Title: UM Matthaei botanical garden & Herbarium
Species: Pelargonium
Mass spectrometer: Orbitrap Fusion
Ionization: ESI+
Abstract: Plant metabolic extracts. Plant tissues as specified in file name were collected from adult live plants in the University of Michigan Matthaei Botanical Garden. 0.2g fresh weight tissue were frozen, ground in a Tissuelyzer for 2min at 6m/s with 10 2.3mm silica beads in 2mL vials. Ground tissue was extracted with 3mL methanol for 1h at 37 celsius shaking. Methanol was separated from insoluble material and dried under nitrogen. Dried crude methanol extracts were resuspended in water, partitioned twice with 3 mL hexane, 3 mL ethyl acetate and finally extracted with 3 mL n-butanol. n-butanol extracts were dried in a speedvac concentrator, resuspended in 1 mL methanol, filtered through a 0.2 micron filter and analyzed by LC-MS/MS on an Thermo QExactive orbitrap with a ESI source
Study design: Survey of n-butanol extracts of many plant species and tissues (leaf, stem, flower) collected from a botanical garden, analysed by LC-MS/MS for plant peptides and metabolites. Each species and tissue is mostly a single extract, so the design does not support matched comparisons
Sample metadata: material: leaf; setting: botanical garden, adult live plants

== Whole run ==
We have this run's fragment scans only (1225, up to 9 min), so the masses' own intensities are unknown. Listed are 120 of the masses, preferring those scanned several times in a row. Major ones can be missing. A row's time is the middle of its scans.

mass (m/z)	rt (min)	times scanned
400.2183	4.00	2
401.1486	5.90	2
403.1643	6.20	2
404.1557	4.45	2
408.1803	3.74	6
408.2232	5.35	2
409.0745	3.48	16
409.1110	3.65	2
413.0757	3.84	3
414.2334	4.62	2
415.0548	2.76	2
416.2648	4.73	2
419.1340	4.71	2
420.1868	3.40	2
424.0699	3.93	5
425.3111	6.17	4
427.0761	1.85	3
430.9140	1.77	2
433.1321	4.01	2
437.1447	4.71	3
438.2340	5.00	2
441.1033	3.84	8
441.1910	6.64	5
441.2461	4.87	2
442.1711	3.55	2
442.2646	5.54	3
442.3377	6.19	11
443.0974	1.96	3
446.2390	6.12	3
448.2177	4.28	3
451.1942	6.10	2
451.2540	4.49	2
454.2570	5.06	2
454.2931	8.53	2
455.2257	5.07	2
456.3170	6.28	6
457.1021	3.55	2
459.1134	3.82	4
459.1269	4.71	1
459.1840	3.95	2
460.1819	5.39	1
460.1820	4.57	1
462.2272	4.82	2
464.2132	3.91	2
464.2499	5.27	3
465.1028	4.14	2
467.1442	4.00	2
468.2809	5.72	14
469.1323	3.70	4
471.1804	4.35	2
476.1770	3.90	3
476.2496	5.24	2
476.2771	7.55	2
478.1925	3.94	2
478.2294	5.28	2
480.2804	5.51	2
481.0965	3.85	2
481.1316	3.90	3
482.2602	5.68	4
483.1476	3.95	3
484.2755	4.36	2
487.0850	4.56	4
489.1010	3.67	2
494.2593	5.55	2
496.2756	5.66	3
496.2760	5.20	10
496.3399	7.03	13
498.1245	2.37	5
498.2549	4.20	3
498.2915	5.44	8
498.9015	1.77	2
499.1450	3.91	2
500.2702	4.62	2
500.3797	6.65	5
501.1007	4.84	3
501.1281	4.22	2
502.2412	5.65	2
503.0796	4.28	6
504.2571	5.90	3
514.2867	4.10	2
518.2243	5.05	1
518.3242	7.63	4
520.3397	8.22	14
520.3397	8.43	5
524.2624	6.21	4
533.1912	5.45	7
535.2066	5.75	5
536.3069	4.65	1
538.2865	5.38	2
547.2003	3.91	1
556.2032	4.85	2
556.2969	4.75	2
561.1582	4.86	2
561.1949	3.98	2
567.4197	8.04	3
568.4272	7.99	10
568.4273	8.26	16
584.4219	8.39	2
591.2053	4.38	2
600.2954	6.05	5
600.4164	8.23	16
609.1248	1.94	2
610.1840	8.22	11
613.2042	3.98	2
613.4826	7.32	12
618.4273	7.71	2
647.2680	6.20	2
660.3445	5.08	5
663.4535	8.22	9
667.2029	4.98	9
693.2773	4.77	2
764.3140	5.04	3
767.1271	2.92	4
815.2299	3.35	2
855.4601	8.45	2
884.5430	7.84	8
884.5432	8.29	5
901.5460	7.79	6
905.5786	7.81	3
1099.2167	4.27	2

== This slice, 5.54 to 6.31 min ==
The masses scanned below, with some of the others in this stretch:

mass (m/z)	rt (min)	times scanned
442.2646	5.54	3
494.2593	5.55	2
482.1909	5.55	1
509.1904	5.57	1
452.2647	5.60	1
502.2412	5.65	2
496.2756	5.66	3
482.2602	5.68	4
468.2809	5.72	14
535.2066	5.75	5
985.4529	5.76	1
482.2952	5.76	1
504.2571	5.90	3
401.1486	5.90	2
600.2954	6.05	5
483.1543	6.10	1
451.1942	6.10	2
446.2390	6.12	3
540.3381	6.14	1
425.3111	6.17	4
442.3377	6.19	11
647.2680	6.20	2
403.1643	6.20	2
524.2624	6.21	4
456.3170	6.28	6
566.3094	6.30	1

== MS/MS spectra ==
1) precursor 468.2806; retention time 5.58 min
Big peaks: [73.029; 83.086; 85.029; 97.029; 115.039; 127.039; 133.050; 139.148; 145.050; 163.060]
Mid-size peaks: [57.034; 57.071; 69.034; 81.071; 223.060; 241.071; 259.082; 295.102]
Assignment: Ion C21H42NO10+, likely [M+NH4]+ of C21H38O10; structure open. Confidence 0.98.
Annotated peaks: 57.034 C3H5O+; 57.071 C4H9+; 69.034 C4H5O+; 73.029 C3H5O2+; 81.071 C6H9+; 83.086 C6H11+; 85.029 C4H5O2+; 97.029 C5H5O2+; 115.039 C5H7O3+; 127.039 C6H7O3+; 133.050 C5H9O4+; 139.148 C10H19+; 145.050 C6H9O4+; 163.060 C6H11O5+; 223.060 C11H11O5+; 241.071 C11H13O6+; 295.102 C11H19O9+

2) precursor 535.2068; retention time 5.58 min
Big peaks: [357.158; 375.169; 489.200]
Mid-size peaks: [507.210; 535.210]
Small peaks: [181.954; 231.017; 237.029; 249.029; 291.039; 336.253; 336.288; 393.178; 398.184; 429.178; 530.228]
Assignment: Formula candidates: C27H32N2NaO8+, score 0.10.

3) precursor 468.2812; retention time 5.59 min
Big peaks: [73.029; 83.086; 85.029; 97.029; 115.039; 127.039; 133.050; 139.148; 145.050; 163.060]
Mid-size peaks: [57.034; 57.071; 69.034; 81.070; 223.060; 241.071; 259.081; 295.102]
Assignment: Ion C21H42NO10+, likely [M+NH4]+ of C21H38O10; structure open. Confidence 0.98.
Annotated peaks: 57.034 C3H5O+; 57.071 C4H9+; 69.034 C4H5O+; 73.029 C3H5O2+; 81.070 C6H9+; 83.086 C6H11+; 85.029 C4H5O2+; 97.029 C5H5O2+; 115.039 C5H7O3+; 127.039 C6H7O3+; 133.050 C5H9O4+; 139.148 C10H19+; 145.050 C6H9O4+; 163.060 C6H11O5+; 223.060 C11H11O5+; 241.071 C11H13O6+; 295.102 C11H19O9+

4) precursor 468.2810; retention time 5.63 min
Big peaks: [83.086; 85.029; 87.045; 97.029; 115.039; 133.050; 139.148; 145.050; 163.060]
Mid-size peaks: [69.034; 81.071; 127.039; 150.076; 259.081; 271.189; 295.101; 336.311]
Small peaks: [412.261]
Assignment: Ion C21H42NO10+, likely [M+NH4]+ of C21H38O10; structure open. Confidence 0.94.
Annotated peaks: 69.034 C4H5O+; 81.071 C6H9+; 83.086 C6H11+; 85.029 C4H5O2+; 87.045 C4H7O2+; 97.029 C5H5O2+; 115.039 C5H7O3+; 127.039 C6H7O3+; 133.050 C5H9O4+; 139.148 C10H19+; 145.050 C6H9O4+; 150.076 C5H12NO4+; 163.060 C6H11O5+

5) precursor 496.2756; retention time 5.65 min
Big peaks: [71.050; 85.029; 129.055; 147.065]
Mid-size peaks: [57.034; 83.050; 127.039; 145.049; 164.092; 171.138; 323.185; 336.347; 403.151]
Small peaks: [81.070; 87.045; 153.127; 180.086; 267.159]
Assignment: Ion C22H42NO11+, likely [M+NH4]+ of C22H38O11; structure open. Confidence 0.97.
Annotated peaks: 57.034 C3H5O+; 71.050 C4H7O+; 81.070 C6H9+; 83.050 C5H7O+; 85.029 C4H5O2+; 87.045 C4H7O2+; 127.039 C6H7O3+; 129.055 C6H9O3+; 145.049 C6H9O4+; 147.065 C6H11O4+; 164.092 C6H14NO4+; 171.138 C10H19O2+; 180.086 C6H14NO5+; 267.159 C15H23O4+

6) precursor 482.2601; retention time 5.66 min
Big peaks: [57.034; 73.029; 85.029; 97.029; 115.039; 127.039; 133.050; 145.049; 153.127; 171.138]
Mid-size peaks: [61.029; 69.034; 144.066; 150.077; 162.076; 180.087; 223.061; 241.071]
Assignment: Ion C21H40NO11+, likely [M+NH4]+ of C21H36O11; structure open. Confidence 0.98.
Annotated peaks: 57.034 C3H5O+; 61.029 C2H5O2+; 69.034 C4H5O+; 73.029 C3H5O2+; 85.029 C4H5O2+; 97.029 C5H5O2+; 115.039 C5H7O3+; 127.039 C6H7O3+; 133.050 C5H9O4+; 145.049 C6H9O4+; 150.077 C5H12NO4+; 153.127 C10H17O+; 162.076 C6H12NO4+; 171.138 C10H19O2+; 180.087 C6H14NO5+; 223.061 C11H11O5+; 241.071 C11H13O6+

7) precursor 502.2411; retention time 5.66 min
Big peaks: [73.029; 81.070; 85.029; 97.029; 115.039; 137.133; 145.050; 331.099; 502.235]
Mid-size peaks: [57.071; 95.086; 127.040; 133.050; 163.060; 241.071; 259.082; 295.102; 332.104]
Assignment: Small ions: 137.133 C10H17+, 127.040 C6H7O3+, 115.039 C5H7O3+, 97.029 C5H5O2+, 95.086 C7H11+, 85.029 C4H5O2+, 81.070 C6H9+, 73.029 C3H5O2+, 57.071 C4H9+.

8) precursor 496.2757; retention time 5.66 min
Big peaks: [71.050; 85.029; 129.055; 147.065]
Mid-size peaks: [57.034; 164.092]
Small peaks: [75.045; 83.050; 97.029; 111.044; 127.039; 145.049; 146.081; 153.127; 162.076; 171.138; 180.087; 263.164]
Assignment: Ion C22H42NO11+, likely [M+NH4]+ of C22H38O11; structure open. Confidence 0.99.
Annotated peaks: 57.034 C3H5O+; 71.050 C4H7O+; 75.045 C3H7O2+; 85.029 C4H5O2+; 127.039 C6H7O3+; 129.055 C6H9O3+; 145.049 C6H9O4+; 147.065 C6H11O4+; 164.092 C6H14NO4+; 171.138 C10H19O2+

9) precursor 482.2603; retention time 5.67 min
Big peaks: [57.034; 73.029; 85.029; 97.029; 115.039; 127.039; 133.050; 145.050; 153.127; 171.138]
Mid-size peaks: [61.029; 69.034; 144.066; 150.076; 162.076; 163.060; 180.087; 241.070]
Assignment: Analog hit: 1-Octen-3-yl primeveroside | C=CC(CCCCC)OC1OC(COC2OCC(O)C(O)C2O)C(O)C(O)C1O | [M+NH4]+ | delta +42.0106 | +C2H2O. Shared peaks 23, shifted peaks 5. Likely C21H36O11, observed as [M+NH4]+. The formula is firmer than the structure.
Annotated peaks: 57.034 C3H5O+; 61.029 C2H5O2+; 69.034 C4H5O+; 73.029 C3H5O2+; 85.029 C4H5O2+; 97.029 C5H5O2+; 115.039 C5H7O3+; 127.039 C6H7O3+; 133.050 C5H9O4+; 145.050 C6H9O4+; 150.076 C5H12NO4+; 153.127 C10H17O+; 163.060 C6H11O5+; 180.087 C6H14NO5+; 241.070 C11H13O6+

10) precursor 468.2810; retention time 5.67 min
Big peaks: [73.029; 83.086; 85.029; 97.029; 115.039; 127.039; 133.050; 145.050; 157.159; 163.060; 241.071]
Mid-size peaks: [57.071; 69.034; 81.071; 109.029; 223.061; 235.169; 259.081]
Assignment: Ion C21H42NO10+, likely [M+NH4]+ of C21H38O10; structure open. Confidence 0.99.
Annotated peaks: 57.071 C4H9+; 69.034 C4H5O+; 73.029 C3H5O2+; 81.071 C6H9+; 83.086 C6H11+; 85.029 C4H5O2+; 97.029 C5H5O2+; 109.029 C6H5O2+; 115.039 C5H7O3+; 127.039 C6H7O3+; 133.050 C5H9O4+; 145.050 C6H9O4+; 157.159 C10H21O+; 163.060 C6H11O5+; 223.061 C11H11O5+; 235.169 C15H23O2+; 241.071 C11H13O6+

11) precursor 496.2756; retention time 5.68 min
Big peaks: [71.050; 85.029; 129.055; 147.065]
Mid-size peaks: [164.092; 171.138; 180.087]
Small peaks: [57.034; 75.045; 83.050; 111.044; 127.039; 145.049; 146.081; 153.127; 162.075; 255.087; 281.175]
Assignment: Ion C22H42NO11+, likely [M+NH4]+ of C22H38O11; structure open. Confidence 0.98.
Annotated peaks: 57.034 C3H5O+; 71.050 C4H7O+; 85.029 C4H5O2+; 129.055 C6H9O3+; 145.049 C6H9O4+; 147.065 C6H11O4+; 153.127 C10H17O+; 164.092 C6H14NO4+; 171.138 C10H19O2+; 180.087 C6H14NO5+

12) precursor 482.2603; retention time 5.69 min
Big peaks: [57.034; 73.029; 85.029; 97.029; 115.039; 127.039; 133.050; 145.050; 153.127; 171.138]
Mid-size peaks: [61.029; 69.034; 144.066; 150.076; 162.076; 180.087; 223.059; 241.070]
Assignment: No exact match. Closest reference: 1-Octen-3-yl primeveroside, C=CC(CCCCC)OC1OC(COC2OCC(O)C(O)C2O)C(O)C(O)C1O ([M+NH4]+ 440.2490), shifted by +42.0106 (+C2H2O). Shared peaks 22, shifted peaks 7. Formula C21H36O11, [M+NH4]+. The link is tentative.
Annotated peaks: 57.034 C3H5O+; 61.029 C2H5O2+; 69.034 C4H5O+; 73.029 C3H5O2+; 85.029 C4H5O2+; 97.029 C5H5O2+; 115.039 C5H7O3+; 127.039 C6H7O3+; 133.050 C5H9O4+; 145.050 C6H9O4+; 150.076 C5H12NO4+; 153.127 C10H17O+; 180.087 C6H14NO5+

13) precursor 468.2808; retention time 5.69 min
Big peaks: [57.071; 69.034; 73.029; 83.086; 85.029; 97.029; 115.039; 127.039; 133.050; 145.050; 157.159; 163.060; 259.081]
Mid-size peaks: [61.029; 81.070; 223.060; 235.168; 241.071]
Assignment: Ion C21H42NO10+, likely [M+NH4]+ of C21H38O10; structure open. Confidence 0.99.
Annotated peaks: 57.071 C4H9+; 61.029 C2H5O2+; 69.034 C4H5O+; 73.029 C3H5O2+; 81.070 C6H9+; 83.086 C6H11+; 85.029 C4H5O2+; 97.029 C5H5O2+; 115.039 C5H7O3+; 127.039 C6H7O3+; 133.050 C5H9O4+; 145.050 C6H9O4+; 157.159 C10H21O+; 163.060 C6H11O5+; 223.060 C11H11O5+; 241.071 C11H13O6+

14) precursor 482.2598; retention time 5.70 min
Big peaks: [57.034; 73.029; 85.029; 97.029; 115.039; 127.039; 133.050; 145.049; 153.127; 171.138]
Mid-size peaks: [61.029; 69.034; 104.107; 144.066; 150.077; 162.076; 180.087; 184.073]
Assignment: Ion C21H40NO11+, likely [M+NH4]+ of C21H36O11; structure open. Confidence 0.97.
Annotated peaks: 57.034 C3H5O+; 61.029 C2H5O2+; 69.034 C4H5O+; 73.029 C3H5O2+; 85.029 C4H5O2+; 97.029 C5H5O2+; 115.039 C5H7O3+; 127.039 C6H7O3+; 133.050 C5H9O4+; 145.049 C6H9O4+; 150.077 C5H12NO4+; 153.127 C10H17O+; 162.076 C6H12NO4+; 171.138 C10H19O2+; 180.087 C6H14NO5+

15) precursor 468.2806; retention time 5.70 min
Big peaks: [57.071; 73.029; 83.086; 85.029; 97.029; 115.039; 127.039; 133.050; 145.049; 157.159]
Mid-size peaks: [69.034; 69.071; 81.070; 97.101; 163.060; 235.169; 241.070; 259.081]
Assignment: [M+NH4]+ of C21H38O10; a weak lead is CC(C)=CCCC(C)CCOC1OC(COC2OCC(O)C(O)C2O)C(O)C(O)C1O or something close to it. Confidence 0.51.
Chance of each structure for C21H38O10 [M+NH4]+: CC(C)=CCCC(C)CCOC1OC(COC2OCC(O)C(O)C2O)C(O)C(O)C1O 18%; other 82%
Annotated peaks: 57.071 C4H9+; 69.034 C4H5O+; 69.071 C5H9+; 73.029 C3H5O2+; 81.070 C6H9+; 83.086 C6H11+; 85.029 C4H5O2+; 97.029 C5H5O2+; 97.101 C7H13+; 115.039 C5H7O3+; 127.039 C6H7O3+; 133.050 C5H9O4+; 145.049 C6H9O4+; 157.159 C10H21O+; 163.060 C6H11O5+; 235.169 C15H23O2+; 241.070 C11H13O6+

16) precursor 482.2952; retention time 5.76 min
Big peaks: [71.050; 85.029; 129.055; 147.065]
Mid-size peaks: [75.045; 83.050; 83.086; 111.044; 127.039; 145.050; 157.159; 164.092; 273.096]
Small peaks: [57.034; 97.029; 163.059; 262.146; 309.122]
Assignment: Ion C22H44NO10+, likely [M+NH4]+ of C22H40O10; structure open. Confidence 0.99.
Annotated peaks: 57.034 C3H5O+; 71.050 C4H7O+; 75.045 C3H7O2+; 83.050 C5H7O+; 83.086 C6H11+; 85.029 C4H5O2+; 111.044 C6H7O2+; 127.039 C6H7O3+; 129.055 C6H9O3+; 145.050 C6H9O4+; 147.065 C6H11O4+; 157.159 C10H21O+; 164.092 C6H14NO4+

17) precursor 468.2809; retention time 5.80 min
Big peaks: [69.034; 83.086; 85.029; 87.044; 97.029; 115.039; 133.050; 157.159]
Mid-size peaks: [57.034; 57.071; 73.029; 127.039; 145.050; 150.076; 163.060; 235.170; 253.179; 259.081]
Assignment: Ion C21H42NO10+, likely [M+NH4]+ of C21H38O10; structure open. Confidence 0.97.
Annotated peaks: 57.034 C3H5O+; 57.071 C4H9+; 69.034 C4H5O+; 73.029 C3H5O2+; 83.086 C6H11+; 85.029 C4H5O2+; 87.044 C4H7O2+; 97.029 C5H5O2+; 115.039 C5H7O3+; 127.039 C6H7O3+; 133.050 C5H9O4+; 145.050 C6H9O4+; 150.076 C5H12NO4+; 157.159 C10H21O+; 163.060 C6H11O5+; 235.170 C15H23O2+; 253.179 C15H25O3+

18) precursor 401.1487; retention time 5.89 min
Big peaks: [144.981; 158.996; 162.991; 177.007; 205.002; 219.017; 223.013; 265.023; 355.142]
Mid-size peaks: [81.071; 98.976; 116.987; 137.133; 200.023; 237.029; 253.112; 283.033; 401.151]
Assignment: Small ions: 137.133 C10H17+, 81.071 C6H9+.

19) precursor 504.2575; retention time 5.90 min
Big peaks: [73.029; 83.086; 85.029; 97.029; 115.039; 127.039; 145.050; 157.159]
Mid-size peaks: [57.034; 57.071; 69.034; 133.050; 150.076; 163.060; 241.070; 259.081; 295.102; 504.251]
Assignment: Small ions: 127.039 C6H7O3+, 115.039 C5H7O3+, 97.029 C5H5O2+, 85.029 C4H5O2+, 83.086 C6H11+, 73.029 C3H5O2+, 69.034 C4H5O+, 57.071 C4H9+, 57.034 C3H5O+.

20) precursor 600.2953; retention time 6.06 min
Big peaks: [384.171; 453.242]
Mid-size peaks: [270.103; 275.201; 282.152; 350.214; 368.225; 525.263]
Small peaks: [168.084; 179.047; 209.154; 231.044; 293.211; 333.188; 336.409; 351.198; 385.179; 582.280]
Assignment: Ion C28H46N3O9S+, likely [M+H]+ of C28H45N3O9S; structure open. This ion alone may not settle the call. Confidence 0.77.
Annotated peaks: 270.103 C18H12N3+; 275.201 C18H27O2+; 282.152 C15H24NO2S+; 333.188 C20H29O2S+; 350.214 C20H32NO2S+; 368.225 C20H34NO3S+; 384.171 C15H30NO8S+; 453.242 C23H37N2O5S+; 525.263 C26H41N2O7S+ loss of C2H5NO2

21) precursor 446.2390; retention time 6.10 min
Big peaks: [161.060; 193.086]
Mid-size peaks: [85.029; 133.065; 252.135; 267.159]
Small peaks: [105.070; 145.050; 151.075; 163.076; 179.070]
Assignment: Ion C21H36NO9+, likely [M+NH4]+ of C21H32O9; structure open. Confidence 0.97.
Chance of each structure for C21H32O9 [M+NH4]+: CCCCOCC=Cc1cc(OC)c(OC2OC(CO)C(O)C(O)C2O)c(OC)c1 48%; other 52%
Annotated peaks: 85.029 C4H5O2+; 133.065 C9H9O+; 145.050 C6H9O4+; 161.060 C10H9O2+; 193.086 C11H13O3+; 267.159 C15H23O4+

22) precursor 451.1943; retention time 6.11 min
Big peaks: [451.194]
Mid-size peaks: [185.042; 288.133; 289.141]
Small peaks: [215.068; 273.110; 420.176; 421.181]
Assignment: Comes out with scan 21, and together they fit one molecule, C21H32O9, as [M+NH4]+ there and [M+Na]+ here. [M+Na]+ of C21H32O9; a weak lead is CCCCOCC=Cc1cc(OC)c(OC2OC(CO)C(O)C(O)C2O)c(OC)c1 or something close to it. Confidence 0.65.
Annotated peaks: 185.042 C6H10NaO5+; 215.068 C11H12NaO3+; 288.133 C15H21NaO4+•; 289.141 C15H22NaO4+; 420.176 C20H29NaO8+•; 451.194 C21H32NaO9+ (precursor)

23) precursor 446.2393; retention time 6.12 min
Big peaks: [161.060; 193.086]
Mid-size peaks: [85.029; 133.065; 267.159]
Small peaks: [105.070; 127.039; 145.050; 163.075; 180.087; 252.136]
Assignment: Comes out with scan 22, and together they fit one molecule, C21H32O9, as [M+Na]+ there and [M+NH4]+ here. That would make the ion C21H36NO9+.
Chance of each structure for C21H32O9 [M+NH4]+: CCCCOCC=Cc1cc(OC)c(OC2OC(CO)C(O)C(O)C2O)c(OC)c1 48%; other 52%
Annotated peaks: 85.029 C4H5O2+; 133.065 C9H9O+; 161.060 C10H9O2+; 163.075 C10H11O2+; 193.086 C11H13O3+; 267.159 C15H23O4+

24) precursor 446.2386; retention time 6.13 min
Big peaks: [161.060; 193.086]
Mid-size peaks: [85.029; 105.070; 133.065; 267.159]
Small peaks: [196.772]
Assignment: Elutes with scan 22, and together they fit one molecule, C21H32O9, as [M+Na]+ there and [M+NH4]+ here. That would make the ion C21H36NO9+.
Chance of each structure for C21H32O9 [M+NH4]+: CCCCOCC=Cc1cc(OC)c(OC2OC(CO)C(O)C(O)C2O)c(OC)c1 48%; other 52%
Annotated peaks: 85.029 C4H5O2+; 105.070 C8H9+; 133.065 C9H9O+; 161.060 C10H9O2+; 193.086 C11H13O3+; 267.159 C15H23O4+

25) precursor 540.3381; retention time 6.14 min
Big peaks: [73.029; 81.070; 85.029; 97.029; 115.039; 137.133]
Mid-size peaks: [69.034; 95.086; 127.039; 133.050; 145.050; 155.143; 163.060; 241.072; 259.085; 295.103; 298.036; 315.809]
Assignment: Best ion formula, uncertain: C25H50NO11+. Confidence 0.78.
Annotated peaks: 69.034 C4H5O+; 73.029 C3H5O2+; 81.070 C6H9+; 85.029 C4H5O2+; 95.086 C7H11+; 97.029 C5H5O2+; 115.039 C5H7O3+; 127.039 C6H7O3+; 133.050 C5H9O4+; 137.133 C10H17+; 145.050 C6H9O4+; 155.143 C10H19O+; 163.060 C6H11O5+; 241.072 C11H13O6+; 295.103 C11H19O9+

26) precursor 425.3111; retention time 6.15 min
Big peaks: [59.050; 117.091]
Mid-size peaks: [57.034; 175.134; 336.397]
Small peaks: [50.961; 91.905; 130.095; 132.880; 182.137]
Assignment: PPG (7), CC(O)COC(C)COC(C)COC(C)COC(C)COC(C)COC(C)CO; C21H44O8, [M+H]+. No standard was run. Confidence 0.96. Likely class: Organooxygen compounds.
Chance of each structure for C21H44O8 [M+H]+: PPG (7), CC(O)COC(C)COC(C)COC(C)COC(C)COC(C)COC(C)CO 96%; other 4%
Annotated peaks: 57.034 C3H5O+; 59.050 C3H7O+; 117.091 C6H13O2+; 175.134 C9H19O3+

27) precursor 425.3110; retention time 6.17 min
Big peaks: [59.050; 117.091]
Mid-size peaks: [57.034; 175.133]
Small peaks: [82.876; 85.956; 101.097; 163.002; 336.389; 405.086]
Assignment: PPG (7), CC(O)COC(C)COC(C)COC(C)COC(C)COC(C)COC(C)CO; C21H44O8, [M+H]+. No standard was run. Confidence 0.96.
Chance of each structure for C21H44O8 [M+H]+: PPG (7), CC(O)COC(C)COC(C)COC(C)COC(C)COC(C)COC(C)CO 96%; other 4%
Annotated peaks: 57.034 C3H5O+; 59.050 C3H7O+; 101.097 C6H13O+; 117.091 C6H13O2+; 175.133 C9H19O3+

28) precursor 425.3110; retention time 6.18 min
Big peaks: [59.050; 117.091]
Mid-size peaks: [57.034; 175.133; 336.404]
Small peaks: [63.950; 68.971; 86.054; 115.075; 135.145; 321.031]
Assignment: Level 2: PPG (7) | C21H44O8 | [M+H]+ | CC(O)COC(C)COC(C)COC(C)COC(C)COC(C)COC(C)CO.
Annotated peaks: 57.034 C3H5O+; 59.050 C3H7O+; 115.075 C6H11O2+; 117.091 C6H13O2+; 175.133 C9H19O3+

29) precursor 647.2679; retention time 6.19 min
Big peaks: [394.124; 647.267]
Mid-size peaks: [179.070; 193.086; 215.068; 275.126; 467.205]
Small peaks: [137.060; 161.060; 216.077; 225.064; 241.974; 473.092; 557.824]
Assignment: Best ion formula, uncertain: C31H44NaO13+. Confidence 0.79.
Annotated peaks: 137.060 C8H9O2+; 161.060 C10H9O2+; 179.070 C10H11O3+; 193.086 C11H13O3+; 215.068 C11H12NaO3+; 216.077 C11H13NaO3+•; 275.126 C14H20NaO4+; 394.124 C17H23NaO9+•; 467.205 C25H32NaO7+; 647.267 C31H44NaO13+ (precursor)

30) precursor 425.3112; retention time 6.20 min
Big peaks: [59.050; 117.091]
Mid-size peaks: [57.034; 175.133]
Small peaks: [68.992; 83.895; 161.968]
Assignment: PPG (7), CC(O)COC(C)COC(C)COC(C)COC(C)COC(C)COC(C)CO; C21H44O8, [M+H]+. No standard was run. Confidence 0.96.
Chance of each structure for C21H44O8 [M+H]+: PPG (7), CC(O)COC(C)COC(C)COC(C)COC(C)COC(C)COC(C)CO 96%; other 4%
Annotated peaks: 57.034 C3H5O+; 59.050 C3H7O+; 117.091 C6H13O2+; 175.133 C9H19O3+

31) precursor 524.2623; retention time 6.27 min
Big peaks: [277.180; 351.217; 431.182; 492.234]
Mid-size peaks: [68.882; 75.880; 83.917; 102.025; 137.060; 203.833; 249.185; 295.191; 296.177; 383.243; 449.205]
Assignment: Composition C23H43NO10P+; not identified further. This ion alone may not settle the call. Confidence 0.94.
Annotated peaks: 137.060 C8H9O2+; 249.185 C16H25O2+; 277.180 C17H25O3+; 295.191 C17H27O4+; 351.217 C20H31O5+; 383.243 C21H35O6+; 431.182 C20H32O8P+

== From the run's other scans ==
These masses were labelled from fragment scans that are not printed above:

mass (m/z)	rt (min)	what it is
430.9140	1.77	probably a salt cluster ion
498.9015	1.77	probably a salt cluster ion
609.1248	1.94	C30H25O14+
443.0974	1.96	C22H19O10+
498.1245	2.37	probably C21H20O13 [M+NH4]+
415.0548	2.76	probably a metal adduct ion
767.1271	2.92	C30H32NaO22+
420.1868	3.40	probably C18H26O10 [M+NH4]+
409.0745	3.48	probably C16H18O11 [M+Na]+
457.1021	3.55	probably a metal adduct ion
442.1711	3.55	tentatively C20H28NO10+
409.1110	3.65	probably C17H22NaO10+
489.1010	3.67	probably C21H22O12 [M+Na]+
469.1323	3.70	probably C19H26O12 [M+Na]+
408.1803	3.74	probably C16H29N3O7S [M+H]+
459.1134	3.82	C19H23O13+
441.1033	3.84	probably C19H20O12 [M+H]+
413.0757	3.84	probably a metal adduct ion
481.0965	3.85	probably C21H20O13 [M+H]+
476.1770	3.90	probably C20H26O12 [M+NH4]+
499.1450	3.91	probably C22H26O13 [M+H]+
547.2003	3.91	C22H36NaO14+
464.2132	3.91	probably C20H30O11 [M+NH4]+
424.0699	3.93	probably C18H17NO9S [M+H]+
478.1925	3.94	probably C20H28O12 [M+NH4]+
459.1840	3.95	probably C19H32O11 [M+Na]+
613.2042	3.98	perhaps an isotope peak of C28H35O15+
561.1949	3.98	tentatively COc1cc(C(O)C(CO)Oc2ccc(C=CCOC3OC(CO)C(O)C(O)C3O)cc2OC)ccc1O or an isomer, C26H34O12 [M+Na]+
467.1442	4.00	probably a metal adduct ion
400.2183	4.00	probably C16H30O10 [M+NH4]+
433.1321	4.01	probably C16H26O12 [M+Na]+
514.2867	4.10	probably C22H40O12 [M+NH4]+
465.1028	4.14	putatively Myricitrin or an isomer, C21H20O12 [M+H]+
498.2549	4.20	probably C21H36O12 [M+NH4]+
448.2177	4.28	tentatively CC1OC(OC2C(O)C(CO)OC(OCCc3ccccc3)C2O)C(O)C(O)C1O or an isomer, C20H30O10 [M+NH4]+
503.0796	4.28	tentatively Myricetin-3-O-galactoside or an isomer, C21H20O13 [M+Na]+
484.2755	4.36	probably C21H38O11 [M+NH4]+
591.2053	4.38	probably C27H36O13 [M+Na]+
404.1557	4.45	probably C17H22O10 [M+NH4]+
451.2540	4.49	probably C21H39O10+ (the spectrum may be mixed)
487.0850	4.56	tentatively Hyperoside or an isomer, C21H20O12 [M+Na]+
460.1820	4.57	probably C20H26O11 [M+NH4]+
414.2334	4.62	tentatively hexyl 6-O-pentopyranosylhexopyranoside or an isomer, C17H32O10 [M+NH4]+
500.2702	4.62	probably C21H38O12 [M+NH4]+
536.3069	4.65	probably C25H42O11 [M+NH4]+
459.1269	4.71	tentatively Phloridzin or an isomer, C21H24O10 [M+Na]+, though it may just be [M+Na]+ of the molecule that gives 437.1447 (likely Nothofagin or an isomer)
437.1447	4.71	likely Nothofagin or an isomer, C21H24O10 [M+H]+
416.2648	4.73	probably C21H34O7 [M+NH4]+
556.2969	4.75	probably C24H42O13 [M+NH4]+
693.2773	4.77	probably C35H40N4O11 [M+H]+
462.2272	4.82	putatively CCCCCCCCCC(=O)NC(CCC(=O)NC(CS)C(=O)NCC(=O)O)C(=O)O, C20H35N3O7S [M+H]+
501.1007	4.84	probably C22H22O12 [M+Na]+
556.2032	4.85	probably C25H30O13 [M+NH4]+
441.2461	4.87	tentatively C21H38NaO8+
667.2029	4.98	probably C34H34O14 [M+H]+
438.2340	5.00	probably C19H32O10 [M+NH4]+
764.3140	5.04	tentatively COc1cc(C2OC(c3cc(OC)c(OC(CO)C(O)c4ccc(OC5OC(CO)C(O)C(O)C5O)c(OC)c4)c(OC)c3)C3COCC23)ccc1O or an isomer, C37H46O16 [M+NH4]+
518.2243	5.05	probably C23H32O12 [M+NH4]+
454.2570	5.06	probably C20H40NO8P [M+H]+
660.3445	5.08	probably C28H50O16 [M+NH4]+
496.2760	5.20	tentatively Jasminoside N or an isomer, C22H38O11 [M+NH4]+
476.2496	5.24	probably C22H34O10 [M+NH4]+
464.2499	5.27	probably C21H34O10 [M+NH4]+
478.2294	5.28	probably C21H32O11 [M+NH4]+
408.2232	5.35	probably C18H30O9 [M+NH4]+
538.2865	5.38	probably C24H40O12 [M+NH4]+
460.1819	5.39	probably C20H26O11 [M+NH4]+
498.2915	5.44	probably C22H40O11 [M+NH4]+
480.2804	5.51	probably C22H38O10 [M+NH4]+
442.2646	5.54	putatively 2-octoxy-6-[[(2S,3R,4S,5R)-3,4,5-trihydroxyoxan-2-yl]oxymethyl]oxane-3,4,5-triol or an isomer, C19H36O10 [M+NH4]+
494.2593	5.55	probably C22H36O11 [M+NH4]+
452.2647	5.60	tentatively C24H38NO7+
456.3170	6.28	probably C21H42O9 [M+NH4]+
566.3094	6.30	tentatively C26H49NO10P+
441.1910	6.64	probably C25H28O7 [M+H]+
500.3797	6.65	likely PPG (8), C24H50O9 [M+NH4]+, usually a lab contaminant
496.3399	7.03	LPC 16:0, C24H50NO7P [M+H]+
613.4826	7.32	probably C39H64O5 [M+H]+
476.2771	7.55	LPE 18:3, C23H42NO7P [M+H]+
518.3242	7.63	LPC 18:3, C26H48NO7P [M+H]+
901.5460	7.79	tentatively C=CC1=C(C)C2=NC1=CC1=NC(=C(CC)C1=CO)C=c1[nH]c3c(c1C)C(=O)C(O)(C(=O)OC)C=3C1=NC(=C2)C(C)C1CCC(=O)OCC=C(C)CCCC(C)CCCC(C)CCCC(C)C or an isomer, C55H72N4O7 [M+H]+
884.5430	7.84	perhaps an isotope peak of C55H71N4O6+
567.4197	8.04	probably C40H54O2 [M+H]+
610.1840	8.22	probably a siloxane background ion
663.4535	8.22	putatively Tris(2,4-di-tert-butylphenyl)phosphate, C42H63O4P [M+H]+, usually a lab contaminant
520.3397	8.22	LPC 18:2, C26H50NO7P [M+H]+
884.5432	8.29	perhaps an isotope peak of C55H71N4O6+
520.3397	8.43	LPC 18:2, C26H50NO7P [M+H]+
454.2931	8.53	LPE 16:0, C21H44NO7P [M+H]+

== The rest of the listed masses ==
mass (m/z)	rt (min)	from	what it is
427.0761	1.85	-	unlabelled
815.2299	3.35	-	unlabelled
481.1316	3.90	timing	probably [M+Na]+ of the molecule that gives 476.1770 (C20H26O12)
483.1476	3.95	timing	probably [M+Na]+ of the molecule that gives 478.1925 (C20H28O12)
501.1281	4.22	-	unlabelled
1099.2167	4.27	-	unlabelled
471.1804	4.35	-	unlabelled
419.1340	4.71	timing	probably [M+H-H2O]+ of the molecule that gives 437.1447 (likely Nothofagin or an isomer)
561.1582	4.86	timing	probably [M+Na]+ of the molecule that gives 556.2032 (C25H30O13)
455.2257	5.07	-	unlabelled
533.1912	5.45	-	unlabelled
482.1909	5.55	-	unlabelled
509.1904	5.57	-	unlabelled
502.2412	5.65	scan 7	unlabelled
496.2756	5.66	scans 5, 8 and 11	probably C22H38O11 [M+NH4]+
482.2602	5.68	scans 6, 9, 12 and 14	probably C21H36O11 [M+NH4]+
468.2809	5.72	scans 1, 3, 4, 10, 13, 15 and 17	tentatively CC(C)=CCCC(C)CCOC1OC(COC2OCC(O)C(O)C2O)C(O)C(O)C1O or an isomer, C21H38O10 [M+NH4]+
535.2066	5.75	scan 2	unlabelled
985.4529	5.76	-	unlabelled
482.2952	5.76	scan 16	probably C22H40O10 [M+NH4]+
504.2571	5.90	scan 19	unlabelled
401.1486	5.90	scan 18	unlabelled
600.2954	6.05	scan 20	probably C28H45N3O9S [M+H]+
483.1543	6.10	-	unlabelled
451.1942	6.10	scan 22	tentatively CCCCOCC=Cc1cc(OC)c(OC2OC(CO)C(O)C(O)C2O)c(OC)c1 or an isomer, C21H32O9 [M+Na]+
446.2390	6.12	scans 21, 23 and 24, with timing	probably [M+NH4]+ of the molecule that gives 451.1942 (C21H32O9)
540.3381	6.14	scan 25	tentatively C25H50NO11+
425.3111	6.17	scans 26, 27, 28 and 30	PPG (7), C21H44O8 [M+H]+, usually a lab contaminant
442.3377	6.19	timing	probably [M+NH4]+ of the molecule that gives 425.3111 (PPG (7)), usually a lab contaminant
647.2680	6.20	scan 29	tentatively C31H44NaO13+
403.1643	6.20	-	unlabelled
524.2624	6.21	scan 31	probably C23H43NO10P+
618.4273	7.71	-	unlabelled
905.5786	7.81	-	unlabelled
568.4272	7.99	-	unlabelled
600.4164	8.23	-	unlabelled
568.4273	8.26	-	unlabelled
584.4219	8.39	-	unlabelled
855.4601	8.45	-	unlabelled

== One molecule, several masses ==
- At 3.90 min, 2 masses probably come from one molecule, C20H26O12: 476.1770 [M+NH4]+ and 481.1316 [M+Na]+.
- At 3.94 min, 2 masses probably come from one molecule, C20H28O12: 478.1925 [M+NH4]+ and 483.1476 [M+Na]+.
- At 4.71 min, 2 masses probably come from one molecule, likely Nothofagin or an isomer (C21H24O10): 437.1447 [M+H]+ and 419.1340 [M+H-H2O]+.
- At 4.85 min, 2 masses probably come from one molecule, C25H30O13: 556.2032 [M+NH4]+ and 561.1582 [M+Na]+.
- At 6.10 min, 2 masses probably come from one molecule, tentatively CCCCOCC=Cc1cc(OC)c(OC2OC(CO)C(O)C(O)C2O)c(OC)c1 or an isomer (C21H32O9): 451.1942 [M+Na]+ and 446.2390 [M+NH4]+.
- At 6.17 min, 2 masses probably come from one molecule, PPG (7) (C21H44O8), usually a lab contaminant: 425.3111 [M+H]+ and 442.3377 [M+NH4]+.